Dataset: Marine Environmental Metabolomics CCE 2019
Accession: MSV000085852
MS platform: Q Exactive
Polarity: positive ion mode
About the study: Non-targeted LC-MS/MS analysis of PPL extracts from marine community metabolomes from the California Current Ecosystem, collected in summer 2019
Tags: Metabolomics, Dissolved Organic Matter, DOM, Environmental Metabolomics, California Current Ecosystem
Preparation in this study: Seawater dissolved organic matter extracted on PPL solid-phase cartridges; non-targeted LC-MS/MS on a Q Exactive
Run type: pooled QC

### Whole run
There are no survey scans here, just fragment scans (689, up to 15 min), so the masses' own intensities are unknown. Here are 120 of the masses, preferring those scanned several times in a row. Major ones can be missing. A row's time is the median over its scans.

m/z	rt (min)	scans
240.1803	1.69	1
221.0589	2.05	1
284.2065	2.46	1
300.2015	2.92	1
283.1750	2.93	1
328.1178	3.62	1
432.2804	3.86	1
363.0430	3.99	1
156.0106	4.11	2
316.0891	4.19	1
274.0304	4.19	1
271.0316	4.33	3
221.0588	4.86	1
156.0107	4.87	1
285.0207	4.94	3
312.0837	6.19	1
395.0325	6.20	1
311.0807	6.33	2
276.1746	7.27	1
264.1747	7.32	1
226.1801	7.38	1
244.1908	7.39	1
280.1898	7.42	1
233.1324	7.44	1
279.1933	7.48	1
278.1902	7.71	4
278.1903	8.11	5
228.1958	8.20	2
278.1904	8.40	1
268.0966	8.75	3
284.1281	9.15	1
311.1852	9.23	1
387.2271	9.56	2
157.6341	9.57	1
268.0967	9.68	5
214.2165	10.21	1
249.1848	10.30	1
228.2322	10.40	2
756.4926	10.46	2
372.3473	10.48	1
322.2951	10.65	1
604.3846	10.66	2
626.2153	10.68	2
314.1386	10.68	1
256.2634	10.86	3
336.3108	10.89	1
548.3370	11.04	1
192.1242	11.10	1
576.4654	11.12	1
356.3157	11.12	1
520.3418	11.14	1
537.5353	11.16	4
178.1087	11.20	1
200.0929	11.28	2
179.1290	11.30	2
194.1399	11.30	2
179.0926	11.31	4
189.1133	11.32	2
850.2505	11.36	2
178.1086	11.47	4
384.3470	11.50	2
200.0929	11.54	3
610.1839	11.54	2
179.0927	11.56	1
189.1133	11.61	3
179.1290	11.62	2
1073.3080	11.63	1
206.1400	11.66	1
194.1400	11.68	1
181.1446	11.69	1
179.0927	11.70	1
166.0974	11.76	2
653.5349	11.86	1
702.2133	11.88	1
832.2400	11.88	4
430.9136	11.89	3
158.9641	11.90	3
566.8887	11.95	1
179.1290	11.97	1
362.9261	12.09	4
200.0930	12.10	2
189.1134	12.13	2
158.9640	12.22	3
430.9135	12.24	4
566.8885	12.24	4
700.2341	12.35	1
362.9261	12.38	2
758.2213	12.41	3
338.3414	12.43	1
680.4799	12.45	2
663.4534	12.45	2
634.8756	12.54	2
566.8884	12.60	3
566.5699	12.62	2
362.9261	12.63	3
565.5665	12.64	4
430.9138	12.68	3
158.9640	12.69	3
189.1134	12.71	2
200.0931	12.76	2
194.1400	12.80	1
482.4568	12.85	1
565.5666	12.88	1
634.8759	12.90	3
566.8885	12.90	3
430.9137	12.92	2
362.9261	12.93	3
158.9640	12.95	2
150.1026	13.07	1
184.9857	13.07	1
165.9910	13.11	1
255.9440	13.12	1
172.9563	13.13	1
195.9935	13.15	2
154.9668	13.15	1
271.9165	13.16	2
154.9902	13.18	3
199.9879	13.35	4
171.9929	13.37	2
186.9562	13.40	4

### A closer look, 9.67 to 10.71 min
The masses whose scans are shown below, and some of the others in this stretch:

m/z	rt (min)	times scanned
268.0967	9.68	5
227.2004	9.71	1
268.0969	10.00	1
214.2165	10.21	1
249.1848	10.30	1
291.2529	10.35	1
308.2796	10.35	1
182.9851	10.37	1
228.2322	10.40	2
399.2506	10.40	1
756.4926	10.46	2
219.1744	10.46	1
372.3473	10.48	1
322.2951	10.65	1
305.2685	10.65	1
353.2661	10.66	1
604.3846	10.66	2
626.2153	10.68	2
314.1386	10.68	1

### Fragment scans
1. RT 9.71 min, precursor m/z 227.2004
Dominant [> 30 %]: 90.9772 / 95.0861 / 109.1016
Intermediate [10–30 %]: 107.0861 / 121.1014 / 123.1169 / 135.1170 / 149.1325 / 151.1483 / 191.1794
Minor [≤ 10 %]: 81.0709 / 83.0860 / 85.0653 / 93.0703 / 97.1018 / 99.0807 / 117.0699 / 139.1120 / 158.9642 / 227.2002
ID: Ion C14H27O2+, likely [M+H]+ of C14H26O2; structure open.
Assigned peaks: m/z 227.2002 C14H27O2+ (precursor); m/z 191.1794 C14H23+; m/z 151.1483 C11H19+; m/z 149.1325 C11H17+; m/z 123.1169 C9H15+; m/z 121.1014 C9H13+; m/z 109.1016 C8H13+; m/z 107.0861 C8H11+; m/z 99.0807 C6H11O+; m/z 95.0861 C7H11+; m/z 85.0653 C5H9O+; m/z 83.0860 C6H11+; m/z 81.0709 C6H9+

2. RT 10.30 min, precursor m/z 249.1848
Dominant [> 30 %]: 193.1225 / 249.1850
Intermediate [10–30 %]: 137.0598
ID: [M+H]+ of C16H24O2, probably 3',5'-Bis(tert-butyl)-4'-hydroxyacetophenone, CC(=O)c1cc(C(C)(C)C)c(O)c(C(C)(C)C)c1.
Assigned peaks: m/z 249.1850 C16H25O2+ (precursor); m/z 193.1225 C12H17O2+ (*c1cc(C(C)=O)cc(C(C)(C)C)c1O); m/z 137.0598 C8H9O2+
Ranked candidates for C16H24O2 [M+H]+: 3',5'-Bis(tert-butyl)-4'-hydroxyacetophenone, CC(=O)c1cc(C(C)(C)C)c(O)c(C(C)(C)C)c1: 0.86; 1-(3,5-dibutyl-4-hydroxyphenyl)ethanone, CCCCc1cc(C(C)=O)cc(CCCC)c1O: 0.04; not listed: 0.10

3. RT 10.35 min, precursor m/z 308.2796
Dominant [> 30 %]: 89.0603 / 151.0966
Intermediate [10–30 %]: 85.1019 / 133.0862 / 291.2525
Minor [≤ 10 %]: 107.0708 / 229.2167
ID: [M+NH4]+ of C16H34O4; a weak lead is 2-[2-(2-decoxyethoxy)ethoxy]ethanol, CCCCCCCCCCOCCOCCOCCO or something close to it. Class: Organooxygen compounds.
Assigned peaks: m/z 291.2525 C16H35O4+; m/z 151.0966 C6H15O4+; m/z 85.1019 C6H13+

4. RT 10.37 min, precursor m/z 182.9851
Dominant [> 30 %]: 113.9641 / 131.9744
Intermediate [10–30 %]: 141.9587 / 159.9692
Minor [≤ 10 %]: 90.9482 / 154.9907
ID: Reads as inorganic or metal-containing ion.

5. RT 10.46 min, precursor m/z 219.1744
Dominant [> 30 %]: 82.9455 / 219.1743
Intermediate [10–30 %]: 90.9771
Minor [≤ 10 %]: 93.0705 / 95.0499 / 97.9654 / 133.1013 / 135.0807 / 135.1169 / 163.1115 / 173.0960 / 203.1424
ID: The ion is C15H23O+.

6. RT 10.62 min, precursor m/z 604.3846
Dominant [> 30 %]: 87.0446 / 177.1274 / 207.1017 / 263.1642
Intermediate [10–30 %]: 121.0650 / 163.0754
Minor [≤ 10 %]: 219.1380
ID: [M+NH4]+ of C34H50O8, probably Cc1cc(CCC(=O)OCCOCCOCCOC(=O)CCc2cc(C)c(O)c(C(C)(C)C)c2)cc(C(C)(C)C)c1O. Class: Benzene and substituted derivatives.
Assigned peaks: m/z 263.1642 C16H23O3+ (*CCOC(=O)CCc1cc(C)c(O)c(C(C)(C)C)c1); m/z 219.1380 C14H19O2+ (*C(=O)CCc1cc(C)c(O)c(C(C)(C)C)c1); m/z 207.1017 C12H15O3+; m/z 177.1274 C12H17O+ (*Cc1cc(C)c(O)c(C(C)(C)C)c1); m/z 163.0754 C10H11O2+; m/z 121.0650 C8H9O+; m/z 87.0446 C4H7O2+
Ranked candidates for C34H50O8 [M+NH4]+: Cc1cc(CCC(=O)OCCOCCOCCOC(=O)CCc2cc(C)c(O)c(C(C)(C)C)c2)cc(C(C)(C)C)c1O: 0.85; not listed: 0.15

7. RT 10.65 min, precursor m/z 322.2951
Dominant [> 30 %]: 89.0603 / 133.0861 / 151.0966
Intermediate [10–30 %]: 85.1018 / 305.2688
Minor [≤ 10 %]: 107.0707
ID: [M+NH4]+ of C17H36O4; a weak lead is 2-[2-(2-undecoxyethoxy)ethoxy]ethanol, CCCCCCCCCCCOCCOCCOCCO or something close to it. Class: Organooxygen compounds.
Assigned peaks: m/z 305.2688 C17H37O4+; m/z 151.0966 C6H15O4+; m/z 107.0707 C4H11O3+; m/z 85.1018 C6H13+

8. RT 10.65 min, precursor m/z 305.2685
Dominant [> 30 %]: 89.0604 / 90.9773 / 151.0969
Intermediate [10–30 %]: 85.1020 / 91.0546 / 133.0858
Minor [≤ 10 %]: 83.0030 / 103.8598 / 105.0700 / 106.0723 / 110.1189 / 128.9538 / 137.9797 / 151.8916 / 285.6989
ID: Appears at about the same time as scan 7, and together they fit one molecule, C17H36O4, as [M+NH4]+ there and [M+H]+ here. [M+H]+ of C17H36O4; a weak lead is 2-[2-(2-undecoxyethoxy)ethoxy]ethanol, CCCCCCCCCCCOCCOCCOCCO or something close to it. Class: Organooxygen compounds.
Assigned peaks: m/z 151.0969 C6H15O4+; m/z 105.0700 C8H9+; m/z 91.0546 C7H7+; m/z 85.1020 C6H13+
Ranked candidates for C17H36O4 [M+H]+: 2-[2-(2-undecoxyethoxy)ethoxy]ethanol, CCCCCCCCCCCOCCOCCOCCO: 0.36; 2-[2-[2-(8-methyldecoxy)ethoxy]ethoxy]ethanol, CCC(C)CCCCCCCOCCOCCOCCO: 0.04; 2-[2-[2-(2-methyldecoxy)ethoxy]ethoxy]ethanol, CCCCCCCCC(C)COCCOCCOCCO: 0.03; not listed: 0.57

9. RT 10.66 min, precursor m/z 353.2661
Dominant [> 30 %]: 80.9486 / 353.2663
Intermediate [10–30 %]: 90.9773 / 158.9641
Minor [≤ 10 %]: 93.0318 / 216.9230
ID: The ion is C19H38NaO4+. This ion alone may not settle the call.

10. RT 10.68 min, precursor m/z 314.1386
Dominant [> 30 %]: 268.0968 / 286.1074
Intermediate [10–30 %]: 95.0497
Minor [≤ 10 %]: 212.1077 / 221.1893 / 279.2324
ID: [M+H]+ of C18H19NO4, probably Coumarin 314, CCOC(=O)c1cc2cc3c4c(c2oc1=O)CCCN4CCC3. Class: Coumarins and derivatives.
Assigned peaks: m/z 286.1074 C16H16NO4+; m/z 268.0968 C16H14NO3+; m/z 95.0497 C6H7O+
Ranked candidates for C18H19NO4 [M+H]+: Coumarin 314, CCOC(=O)c1cc2cc3c4c(c2oc1=O)CCCN4CCC3: 0.88; not listed: 0.12

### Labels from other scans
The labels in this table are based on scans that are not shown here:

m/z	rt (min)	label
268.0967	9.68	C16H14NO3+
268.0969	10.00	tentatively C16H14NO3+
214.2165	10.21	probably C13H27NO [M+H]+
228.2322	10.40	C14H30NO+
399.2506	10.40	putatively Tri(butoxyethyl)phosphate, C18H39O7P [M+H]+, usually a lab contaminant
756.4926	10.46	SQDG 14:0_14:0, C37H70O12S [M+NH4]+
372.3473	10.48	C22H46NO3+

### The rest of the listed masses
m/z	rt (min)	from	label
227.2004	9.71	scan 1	probably C14H26O2 [M+H]+
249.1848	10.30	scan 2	likely 3',5'-Bis(tert-butyl)-4'-hydroxyacetophenone, C16H24O2 [M+H]+, usually a lab contaminant
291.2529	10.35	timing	probably [M+H]+ of the molecule that gives 308.2796 (tentatively 2-[2-(2-decoxyethoxy)ethoxy]ethanol or an isomer), usually a lab contaminant
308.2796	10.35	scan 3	tentatively 2-[2-(2-decoxyethoxy)ethoxy]ethanol or an isomer, C16H34O4 [M+NH4]+, usually a lab contaminant
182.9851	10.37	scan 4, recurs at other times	probably an inorganic or metal-containing ion (perhaps background, or a peak's tail)
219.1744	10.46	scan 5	probably C15H23O+
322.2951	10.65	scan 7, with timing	probably [M+NH4]+ of the molecule that gives 305.2685 (tentatively 2-[2-(2-undecoxyethoxy)ethoxy]ethanol or an isomer), usually a lab contaminant
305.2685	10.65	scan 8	tentatively 2-[2-(2-undecoxyethoxy)ethoxy]ethanol or an isomer, C17H36O4 [M+H]+, usually a lab contaminant
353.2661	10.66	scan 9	probably C19H38NaO4+
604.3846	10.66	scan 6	likely Cc1cc(CCC(=O)OCCOCCOCCOC(=O)CCc2cc(C)c(O)c(C(C)(C)C)c2)cc(C(C)(C)C)c1O, C34H50O8 [M+NH4]+, usually a lab contaminant
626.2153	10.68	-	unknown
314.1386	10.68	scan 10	likely Coumarin 314, C18H19NO4 [M+H]+, usually a lab contaminant

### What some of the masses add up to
- At 10.35 min, 2 masses probably come from one molecule, tentatively 2-[2-(2-decoxyethoxy)ethoxy]ethanol or an isomer (C16H34O4), usually a lab contaminant: 308.2796 [M+NH4]+ and 291.2529 [M+H]+.
- At 10.65 min, 2 masses probably come from one molecule, tentatively 2-[2-(2-undecoxyethoxy)ethoxy]ethanol or an isomer (C17H36O4), usually a lab contaminant: 305.2685 [M+H]+ and 322.2951 [M+NH4]+.